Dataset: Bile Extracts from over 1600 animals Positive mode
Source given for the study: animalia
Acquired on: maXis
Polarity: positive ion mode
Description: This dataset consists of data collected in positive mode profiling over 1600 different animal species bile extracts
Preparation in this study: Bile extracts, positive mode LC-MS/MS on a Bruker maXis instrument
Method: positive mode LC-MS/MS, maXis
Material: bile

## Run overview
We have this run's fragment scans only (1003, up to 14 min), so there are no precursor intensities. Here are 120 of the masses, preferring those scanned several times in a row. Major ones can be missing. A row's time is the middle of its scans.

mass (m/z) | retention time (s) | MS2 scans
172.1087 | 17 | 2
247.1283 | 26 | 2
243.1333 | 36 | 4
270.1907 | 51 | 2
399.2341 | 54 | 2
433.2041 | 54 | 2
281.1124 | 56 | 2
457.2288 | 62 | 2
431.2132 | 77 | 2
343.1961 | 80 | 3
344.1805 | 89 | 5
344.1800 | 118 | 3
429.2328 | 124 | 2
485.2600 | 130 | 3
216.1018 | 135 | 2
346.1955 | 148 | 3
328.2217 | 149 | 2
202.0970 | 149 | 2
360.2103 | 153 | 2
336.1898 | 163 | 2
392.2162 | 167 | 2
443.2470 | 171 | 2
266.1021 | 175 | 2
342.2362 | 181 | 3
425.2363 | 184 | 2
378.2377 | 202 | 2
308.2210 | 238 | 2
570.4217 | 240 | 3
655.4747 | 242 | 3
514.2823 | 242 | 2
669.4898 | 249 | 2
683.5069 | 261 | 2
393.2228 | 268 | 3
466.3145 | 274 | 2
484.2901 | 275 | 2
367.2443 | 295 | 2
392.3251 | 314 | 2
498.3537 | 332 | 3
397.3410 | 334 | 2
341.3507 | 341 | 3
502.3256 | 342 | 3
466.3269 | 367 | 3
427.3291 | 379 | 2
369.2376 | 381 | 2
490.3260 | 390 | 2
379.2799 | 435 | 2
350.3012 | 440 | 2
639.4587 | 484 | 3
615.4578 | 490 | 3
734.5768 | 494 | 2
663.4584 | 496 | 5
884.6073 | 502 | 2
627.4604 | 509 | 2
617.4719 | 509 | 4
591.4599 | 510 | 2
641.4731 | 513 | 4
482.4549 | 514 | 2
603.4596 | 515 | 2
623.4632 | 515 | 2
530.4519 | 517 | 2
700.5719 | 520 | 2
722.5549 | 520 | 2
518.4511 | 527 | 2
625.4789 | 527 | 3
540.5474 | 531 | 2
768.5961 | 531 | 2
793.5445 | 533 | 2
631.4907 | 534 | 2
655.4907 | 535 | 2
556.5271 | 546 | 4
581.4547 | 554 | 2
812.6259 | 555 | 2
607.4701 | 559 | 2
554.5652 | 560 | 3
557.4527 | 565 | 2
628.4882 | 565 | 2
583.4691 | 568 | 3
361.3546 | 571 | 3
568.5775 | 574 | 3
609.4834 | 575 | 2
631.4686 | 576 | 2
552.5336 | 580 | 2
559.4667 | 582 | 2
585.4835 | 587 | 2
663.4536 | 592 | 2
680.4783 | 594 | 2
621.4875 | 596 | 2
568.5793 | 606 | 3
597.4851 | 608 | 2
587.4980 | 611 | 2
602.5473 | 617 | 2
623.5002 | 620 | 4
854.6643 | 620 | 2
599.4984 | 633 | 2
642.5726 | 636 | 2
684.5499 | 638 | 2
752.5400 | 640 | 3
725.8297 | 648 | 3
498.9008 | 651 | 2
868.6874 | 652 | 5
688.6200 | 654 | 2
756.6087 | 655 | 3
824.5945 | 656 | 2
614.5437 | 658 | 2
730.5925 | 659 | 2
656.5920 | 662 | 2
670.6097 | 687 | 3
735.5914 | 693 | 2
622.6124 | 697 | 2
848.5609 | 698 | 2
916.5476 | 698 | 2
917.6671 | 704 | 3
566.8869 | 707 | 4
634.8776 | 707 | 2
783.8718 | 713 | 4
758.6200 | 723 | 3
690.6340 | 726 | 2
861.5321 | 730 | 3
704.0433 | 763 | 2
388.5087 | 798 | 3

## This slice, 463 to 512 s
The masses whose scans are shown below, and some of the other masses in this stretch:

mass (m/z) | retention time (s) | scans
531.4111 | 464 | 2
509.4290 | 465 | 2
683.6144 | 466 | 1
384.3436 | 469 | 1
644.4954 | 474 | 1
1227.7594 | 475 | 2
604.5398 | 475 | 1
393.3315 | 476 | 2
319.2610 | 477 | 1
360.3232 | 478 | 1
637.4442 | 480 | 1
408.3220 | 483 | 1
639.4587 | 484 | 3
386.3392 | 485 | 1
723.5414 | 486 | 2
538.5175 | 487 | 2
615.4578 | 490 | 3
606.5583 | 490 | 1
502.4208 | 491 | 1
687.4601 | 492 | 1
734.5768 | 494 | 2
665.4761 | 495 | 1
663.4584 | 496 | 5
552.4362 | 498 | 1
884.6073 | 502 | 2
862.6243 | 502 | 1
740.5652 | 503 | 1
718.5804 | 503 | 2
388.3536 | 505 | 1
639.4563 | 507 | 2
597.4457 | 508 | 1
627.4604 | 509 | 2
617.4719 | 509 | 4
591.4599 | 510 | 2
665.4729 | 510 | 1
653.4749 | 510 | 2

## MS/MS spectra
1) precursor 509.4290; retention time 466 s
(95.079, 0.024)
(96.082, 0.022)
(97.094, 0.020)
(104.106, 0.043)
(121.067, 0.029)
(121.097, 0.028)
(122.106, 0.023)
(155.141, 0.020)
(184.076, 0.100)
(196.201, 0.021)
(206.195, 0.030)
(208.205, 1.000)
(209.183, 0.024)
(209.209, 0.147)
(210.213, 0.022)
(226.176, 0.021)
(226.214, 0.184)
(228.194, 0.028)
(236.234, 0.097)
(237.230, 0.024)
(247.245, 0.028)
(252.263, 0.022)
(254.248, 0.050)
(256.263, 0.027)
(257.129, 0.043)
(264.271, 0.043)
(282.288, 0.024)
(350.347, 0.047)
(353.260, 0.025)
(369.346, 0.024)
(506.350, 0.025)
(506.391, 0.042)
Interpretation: Tentative composition C30H57N2O4+.
Assigned peaks: 104.106 = C5H14NO+; 184.076 = C12H10NO+; 208.205 = C14H26N+; 226.214 = C14H28NO+; 254.248 = C16H32NO+

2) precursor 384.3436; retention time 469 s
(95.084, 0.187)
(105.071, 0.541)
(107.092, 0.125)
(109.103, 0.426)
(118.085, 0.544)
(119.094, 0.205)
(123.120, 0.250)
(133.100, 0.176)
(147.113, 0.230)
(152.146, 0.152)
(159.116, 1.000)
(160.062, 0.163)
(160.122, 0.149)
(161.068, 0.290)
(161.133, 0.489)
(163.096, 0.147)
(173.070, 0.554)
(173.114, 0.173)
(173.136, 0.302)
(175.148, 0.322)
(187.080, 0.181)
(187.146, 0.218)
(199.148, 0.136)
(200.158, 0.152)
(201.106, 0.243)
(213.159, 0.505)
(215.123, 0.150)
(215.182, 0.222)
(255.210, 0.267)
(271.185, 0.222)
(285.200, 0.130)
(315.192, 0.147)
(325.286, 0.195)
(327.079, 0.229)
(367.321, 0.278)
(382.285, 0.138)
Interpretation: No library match. Formula: undetermined. Fragments with one fitting formula: 118.085 C5H12NO2+.

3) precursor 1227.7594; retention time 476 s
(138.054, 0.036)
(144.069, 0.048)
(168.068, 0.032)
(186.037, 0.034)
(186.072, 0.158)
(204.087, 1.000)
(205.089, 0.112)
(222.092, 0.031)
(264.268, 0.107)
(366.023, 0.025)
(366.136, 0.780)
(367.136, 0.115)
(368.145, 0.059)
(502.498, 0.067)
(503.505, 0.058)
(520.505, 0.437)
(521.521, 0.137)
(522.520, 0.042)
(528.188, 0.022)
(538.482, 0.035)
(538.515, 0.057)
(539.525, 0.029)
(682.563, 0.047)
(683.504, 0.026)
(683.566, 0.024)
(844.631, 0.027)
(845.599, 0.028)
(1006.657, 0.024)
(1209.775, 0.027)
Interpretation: [M+H]+ of C60H110N2O23; a weak lead is CCCCCCCCCCCCCC=CC(O)C(COC1OC(CO)C(OC2OC(CO)C(OC3OC(CO)C(O)C(O)C3NC(C)=O)C(OC3OC(CO)C(O)C(O)C3O)C2O)C(O)C1O)NC(=O)CCCCCCCCCCCCCCC or something close to it.
Assigned peaks: 204.087 = C8H14NO5+; 264.268 = C18H34N+; 368.145 = C28H18N+; 502.498 = C34H64NO+

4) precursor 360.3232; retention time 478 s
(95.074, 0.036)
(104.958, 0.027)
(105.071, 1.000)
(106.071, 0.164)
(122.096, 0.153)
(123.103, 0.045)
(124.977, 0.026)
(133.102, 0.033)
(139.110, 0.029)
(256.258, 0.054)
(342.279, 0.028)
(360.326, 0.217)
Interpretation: Likely C16 0 N-Acyl 2-phenylethylamine, CCCCCCCCCCCCCCCC(=O)NCCc1ccccc1 or a close isomer (C24H41NO, [M+H]+). Class: Fatty Acyls.
Assigned peaks: 105.071 = C8H9+; 122.096 = C8H12N+; 360.326 = C24H42NO+ (precursor)

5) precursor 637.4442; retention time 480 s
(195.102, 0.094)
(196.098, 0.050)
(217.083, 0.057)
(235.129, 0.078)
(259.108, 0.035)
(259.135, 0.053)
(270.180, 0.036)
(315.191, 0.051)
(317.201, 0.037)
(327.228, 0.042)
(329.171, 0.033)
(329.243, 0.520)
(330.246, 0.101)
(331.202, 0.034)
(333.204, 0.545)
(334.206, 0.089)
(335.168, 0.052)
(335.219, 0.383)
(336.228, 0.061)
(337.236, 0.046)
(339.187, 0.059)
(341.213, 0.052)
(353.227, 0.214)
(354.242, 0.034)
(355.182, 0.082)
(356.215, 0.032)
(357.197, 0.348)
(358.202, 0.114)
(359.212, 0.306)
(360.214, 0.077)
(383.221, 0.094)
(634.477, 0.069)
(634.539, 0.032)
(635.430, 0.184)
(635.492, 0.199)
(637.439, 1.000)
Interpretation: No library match. Formula: undetermined.

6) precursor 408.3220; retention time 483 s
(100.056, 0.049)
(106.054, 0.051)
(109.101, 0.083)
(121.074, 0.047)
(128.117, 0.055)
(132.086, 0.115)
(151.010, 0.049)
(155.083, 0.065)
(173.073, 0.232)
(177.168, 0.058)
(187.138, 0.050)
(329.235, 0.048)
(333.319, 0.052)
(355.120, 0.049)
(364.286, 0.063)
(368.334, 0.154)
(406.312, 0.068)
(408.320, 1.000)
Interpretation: The ion is C26H43NNaO+. Another ion of the same compound would help confirm this.

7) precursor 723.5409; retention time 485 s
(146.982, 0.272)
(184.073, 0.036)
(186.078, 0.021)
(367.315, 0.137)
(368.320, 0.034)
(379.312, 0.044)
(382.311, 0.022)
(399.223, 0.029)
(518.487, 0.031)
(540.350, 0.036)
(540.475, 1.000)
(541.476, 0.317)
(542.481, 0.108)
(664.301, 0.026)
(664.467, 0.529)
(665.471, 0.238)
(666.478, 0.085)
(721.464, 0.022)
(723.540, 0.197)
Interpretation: Likely formula C39H77N2O6P ([M+Na]+, ion C39H77N2NaO6P+). Class: Sphingolipids.
Assigned peaks: 146.982 = C2H5NaO4P+; 664.467 = C36H68NNaO6P+ (loss of C3H9N); 666.478 = C36H70NNaO6P+ (loss of C3H7N); 723.540 = C39H77N2NaO6P+ (precursor)

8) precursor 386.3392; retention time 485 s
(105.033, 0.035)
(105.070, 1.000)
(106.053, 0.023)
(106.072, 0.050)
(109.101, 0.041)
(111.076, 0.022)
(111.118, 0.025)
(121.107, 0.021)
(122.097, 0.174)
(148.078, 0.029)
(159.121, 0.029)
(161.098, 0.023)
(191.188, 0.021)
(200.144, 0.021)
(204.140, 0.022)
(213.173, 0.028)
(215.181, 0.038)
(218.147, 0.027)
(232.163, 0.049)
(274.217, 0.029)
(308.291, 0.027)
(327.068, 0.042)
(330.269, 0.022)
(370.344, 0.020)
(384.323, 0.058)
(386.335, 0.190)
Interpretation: Tentatively the lipid FA 18:1 amide of phenethylamine (C26H43NO, [M+H]+).
Assigned peaks: 105.070 = C8H9+; 109.101 = C8H13+; 122.097 = C8H12N+

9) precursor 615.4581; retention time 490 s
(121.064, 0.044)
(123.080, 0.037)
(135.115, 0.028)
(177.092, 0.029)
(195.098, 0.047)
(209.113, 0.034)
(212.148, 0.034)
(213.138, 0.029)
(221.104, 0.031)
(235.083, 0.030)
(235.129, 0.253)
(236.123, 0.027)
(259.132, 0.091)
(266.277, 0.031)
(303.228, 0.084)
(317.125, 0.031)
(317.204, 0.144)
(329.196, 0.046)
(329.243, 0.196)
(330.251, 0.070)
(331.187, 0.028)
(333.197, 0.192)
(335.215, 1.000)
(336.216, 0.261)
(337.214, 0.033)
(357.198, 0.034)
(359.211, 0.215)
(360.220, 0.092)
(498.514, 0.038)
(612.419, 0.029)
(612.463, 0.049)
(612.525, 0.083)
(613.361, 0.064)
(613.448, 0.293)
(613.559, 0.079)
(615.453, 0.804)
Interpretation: Tentative composition C36H64NaO6+. Some main peaks are unassigned, so the spectrum may be mixed.

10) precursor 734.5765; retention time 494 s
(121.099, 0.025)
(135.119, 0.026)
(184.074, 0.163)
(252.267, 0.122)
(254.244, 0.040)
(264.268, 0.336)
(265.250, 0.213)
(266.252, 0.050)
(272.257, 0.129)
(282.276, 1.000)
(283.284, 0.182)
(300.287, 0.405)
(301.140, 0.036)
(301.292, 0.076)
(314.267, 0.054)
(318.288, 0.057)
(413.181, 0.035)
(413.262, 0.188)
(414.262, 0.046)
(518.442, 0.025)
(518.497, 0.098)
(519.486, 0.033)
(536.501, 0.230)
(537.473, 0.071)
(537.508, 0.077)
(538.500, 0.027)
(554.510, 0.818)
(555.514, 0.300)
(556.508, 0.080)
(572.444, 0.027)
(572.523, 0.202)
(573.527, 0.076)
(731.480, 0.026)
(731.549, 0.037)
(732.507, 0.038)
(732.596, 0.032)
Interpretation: Likely formula C40H79NO10 ([M+H]+, ion C40H80NO10+). Class: Sphingolipids.
Assigned peaks: 252.267 = C17H34N+; 264.268 = C18H34N+; 265.250 = C18H33O+; 272.257 = C16H34NO2+; 282.276 = C18H36NO+; 300.287 = C18H38NO2+; 314.267 = C18H36NO3+; 536.501 = C34H66NO3+ (loss of C6H14O7); 554.510 = C34H68NO4+ (loss of C6H12O6); 556.508 = C37H66NO2+; 572.523 = C34H70NO5+ (loss of C6H10O5)

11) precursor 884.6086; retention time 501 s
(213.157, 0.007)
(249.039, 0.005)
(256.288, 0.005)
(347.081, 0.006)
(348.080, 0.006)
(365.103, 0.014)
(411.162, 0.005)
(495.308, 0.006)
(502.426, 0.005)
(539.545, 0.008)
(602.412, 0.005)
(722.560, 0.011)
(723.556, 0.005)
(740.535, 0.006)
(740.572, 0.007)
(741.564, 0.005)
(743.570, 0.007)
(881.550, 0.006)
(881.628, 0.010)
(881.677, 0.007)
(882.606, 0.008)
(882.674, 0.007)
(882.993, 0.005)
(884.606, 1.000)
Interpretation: Probably Hex2Cer 34:1;O2, C46H87NO13, as [M+Na]+. Another ion of the same compound would help confirm this.
Assigned peaks: 249.039 = C12H9O6+; 602.412 = C28H60NO12+; 722.560 = C42H76NO8+; 743.570 = C42H79O10+ (loss of C4H8NNaO3); 884.606 = C46H87NNaO13+ (precursor)

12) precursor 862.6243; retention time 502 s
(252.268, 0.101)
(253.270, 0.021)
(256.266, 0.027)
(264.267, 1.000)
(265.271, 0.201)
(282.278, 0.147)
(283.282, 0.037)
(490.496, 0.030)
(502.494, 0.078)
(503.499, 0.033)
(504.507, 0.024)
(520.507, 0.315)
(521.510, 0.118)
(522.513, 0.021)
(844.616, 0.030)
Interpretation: Comes out with scan 11, and together they fit one molecule, C46H87NO13, as [M+Na]+ there and [M+H]+ here. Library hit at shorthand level: Hex2Cer 18:1;O2/16:0 | C46H87NO13 | [M+H]+. Compound class: dihexosylceramide.
Assigned peaks: 252.268 = C17H34N+; 264.267 = C18H34N+; 282.278 = C18H36NO+; 490.496 = C33H64NO+; 520.507 = C34H66NO2+; 844.616 = C46H86NO12+ (loss of H2O)

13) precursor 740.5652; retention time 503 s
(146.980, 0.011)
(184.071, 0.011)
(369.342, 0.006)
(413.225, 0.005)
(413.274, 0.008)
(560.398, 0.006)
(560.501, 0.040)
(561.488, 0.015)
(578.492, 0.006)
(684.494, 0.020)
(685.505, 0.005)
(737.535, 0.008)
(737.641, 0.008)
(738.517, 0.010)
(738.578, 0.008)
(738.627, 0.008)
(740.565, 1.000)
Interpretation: Lipid HexCer 34:0;O3 (C40H79NO9, [M+Na]+); chains and positions are not fixed. Another ion of the same compound would help confirm this.
Assigned peaks: 413.274 = C19H41O9+; 560.501 = C34H67NNaO3+ (loss of C6H12O6); 561.488 = C34H66NaO4+ (loss of C6H13NO5); 684.494 = C36H71NNaO9+ (loss of C4H8); 740.565 = C40H79NNaO9+ (precursor)

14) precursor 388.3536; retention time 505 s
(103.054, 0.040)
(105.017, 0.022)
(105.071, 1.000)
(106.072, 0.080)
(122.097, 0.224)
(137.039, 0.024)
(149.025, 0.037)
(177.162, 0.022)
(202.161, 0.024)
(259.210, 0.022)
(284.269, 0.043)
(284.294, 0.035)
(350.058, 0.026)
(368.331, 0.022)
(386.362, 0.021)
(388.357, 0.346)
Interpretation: [M+H]+ of C26H45NO; a weak lead is N-(2-phenylethyl)octadecanamide, CCCCCCCCCCCCCCCCCC(=O)NCCc1ccccc1 or something close to it. This structure is predicted, not taken from a compound database. Class: Fatty Acyls.
Assigned peaks: 105.071 = C8H9+; 122.097 = C8H12N+; 388.357 = C26H46NO+ (precursor)

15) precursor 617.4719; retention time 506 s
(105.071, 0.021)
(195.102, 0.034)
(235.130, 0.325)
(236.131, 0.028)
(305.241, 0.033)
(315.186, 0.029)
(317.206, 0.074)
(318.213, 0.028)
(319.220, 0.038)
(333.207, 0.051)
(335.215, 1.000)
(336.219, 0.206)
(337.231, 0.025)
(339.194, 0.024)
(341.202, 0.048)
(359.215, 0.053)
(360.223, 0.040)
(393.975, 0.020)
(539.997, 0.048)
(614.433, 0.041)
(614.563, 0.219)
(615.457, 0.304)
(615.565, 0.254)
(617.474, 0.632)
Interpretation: Tentative composition C36H66NaO6+. This scan alone may not settle the call.
Assigned peaks: 235.130 = C12H20NaO3+; 317.206 = C18H30NaO3+; 333.207 = C20H29O4+; 335.215 = C18H32NaO4+; 359.215 = C20H32NaO4+; 617.474 = C36H66NaO6+ (precursor)

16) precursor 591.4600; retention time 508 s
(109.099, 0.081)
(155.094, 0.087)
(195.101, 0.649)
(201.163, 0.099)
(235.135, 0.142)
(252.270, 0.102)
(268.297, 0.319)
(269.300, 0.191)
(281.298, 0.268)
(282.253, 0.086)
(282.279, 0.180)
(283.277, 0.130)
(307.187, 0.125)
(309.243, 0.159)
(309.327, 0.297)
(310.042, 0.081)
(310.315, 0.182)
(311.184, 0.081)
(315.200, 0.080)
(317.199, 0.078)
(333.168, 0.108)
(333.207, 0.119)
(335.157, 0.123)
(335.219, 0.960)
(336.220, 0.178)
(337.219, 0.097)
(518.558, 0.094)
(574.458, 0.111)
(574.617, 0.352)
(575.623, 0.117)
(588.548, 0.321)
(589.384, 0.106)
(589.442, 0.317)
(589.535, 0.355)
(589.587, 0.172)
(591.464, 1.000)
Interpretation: Tentative composition C36H63O6+.

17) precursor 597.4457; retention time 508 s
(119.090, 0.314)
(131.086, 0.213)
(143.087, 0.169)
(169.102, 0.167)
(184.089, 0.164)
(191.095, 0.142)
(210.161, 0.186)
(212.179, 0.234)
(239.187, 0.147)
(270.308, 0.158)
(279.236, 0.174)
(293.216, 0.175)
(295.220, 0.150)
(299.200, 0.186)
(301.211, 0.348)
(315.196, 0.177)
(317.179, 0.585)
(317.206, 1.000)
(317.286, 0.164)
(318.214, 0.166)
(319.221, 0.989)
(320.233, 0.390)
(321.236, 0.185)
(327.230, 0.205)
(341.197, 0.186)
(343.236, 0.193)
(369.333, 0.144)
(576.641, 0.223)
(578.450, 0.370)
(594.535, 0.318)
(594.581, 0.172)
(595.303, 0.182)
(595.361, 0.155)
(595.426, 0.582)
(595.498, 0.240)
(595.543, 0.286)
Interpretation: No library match. Formula: undetermined. Fragments with one fitting formula: 131.086 C10H11+.

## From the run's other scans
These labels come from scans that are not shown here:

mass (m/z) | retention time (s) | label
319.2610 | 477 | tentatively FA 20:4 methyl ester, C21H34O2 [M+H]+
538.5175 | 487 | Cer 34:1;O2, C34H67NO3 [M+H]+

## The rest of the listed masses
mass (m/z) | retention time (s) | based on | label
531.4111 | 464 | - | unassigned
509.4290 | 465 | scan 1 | tentatively C30H57N2O4+
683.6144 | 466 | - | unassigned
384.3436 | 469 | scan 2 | unassigned
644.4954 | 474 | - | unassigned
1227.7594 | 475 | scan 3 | tentatively CCCCCCCCCCCCCC=CC(O)C(COC1OC(CO)C(OC2OC(CO)C(OC3OC(CO)C(O)C(O)C3NC(C)=O)C(OC3OC(CO)C(O)C(O)C3O)C2O)C(O)C1O)NC(=O)CCCCCCCCCCCCCCC or an isomer, C60H110N2O23 [M+H]+
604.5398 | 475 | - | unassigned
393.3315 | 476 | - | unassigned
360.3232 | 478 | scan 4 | likely C16 0 N-Acyl 2-phenylethylamine or an isomer, C24H41NO [M+H]+
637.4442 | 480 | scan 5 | unassigned
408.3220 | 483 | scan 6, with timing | probably [M+Na]+ of the molecule that gives 386.3392 (tentatively FA 18:1 amide of phenethylamine)
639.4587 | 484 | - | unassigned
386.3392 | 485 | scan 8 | tentatively FA 18:1 amide of phenethylamine, C26H43NO [M+H]+
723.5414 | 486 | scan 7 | probably C39H77N2O6P [M+Na]+
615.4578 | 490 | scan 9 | tentatively C36H64NaO6+ (the spectrum may be mixed)
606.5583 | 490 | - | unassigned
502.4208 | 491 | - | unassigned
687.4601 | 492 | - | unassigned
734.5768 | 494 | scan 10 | probably C40H79NO10 [M+H]+
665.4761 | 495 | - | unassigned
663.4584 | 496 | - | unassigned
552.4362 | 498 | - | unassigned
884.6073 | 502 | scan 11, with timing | probably [M+Na]+ of the molecule that gives 862.6243 (putatively Hex2Cer 18:1;O2/16:0)
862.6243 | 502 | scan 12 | putatively Hex2Cer 18:1;O2/16:0, C46H87NO13 [M+H]+
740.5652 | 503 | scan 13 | likely HexCer 34:0;O3, C40H79NO9 [M+Na]+
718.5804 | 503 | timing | probably [M+H]+ of the molecule that gives 740.5652 (likely HexCer 34:0;O3)
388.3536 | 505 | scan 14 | tentatively N-(2-phenylethyl)octadecanamide or an isomer, C26H45NO [M+H]+
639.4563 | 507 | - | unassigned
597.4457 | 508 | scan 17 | unassigned
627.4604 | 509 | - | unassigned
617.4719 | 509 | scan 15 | tentatively C36H66NaO6+
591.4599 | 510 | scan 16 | tentatively C36H63O6+
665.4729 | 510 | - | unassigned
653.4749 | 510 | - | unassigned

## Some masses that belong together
- At 485 s, 2 masses probably come from one molecule, tentatively FA 18:1 amide of phenethylamine (C26H43NO): 386.3392 [M+H]+ and 408.3220 [M+Na]+.
- At 502 s, 2 masses probably come from one molecule, putatively Hex2Cer 18:1;O2/16:0 (C46H87NO13): 862.6243 [M+H]+ and 884.6073 [M+Na]+.
- At 503 s, 2 masses probably come from one molecule, likely HexCer 34:0;O3 (C40H79NO9): 740.5652 [M+Na]+ and 718.5804 [M+H]+.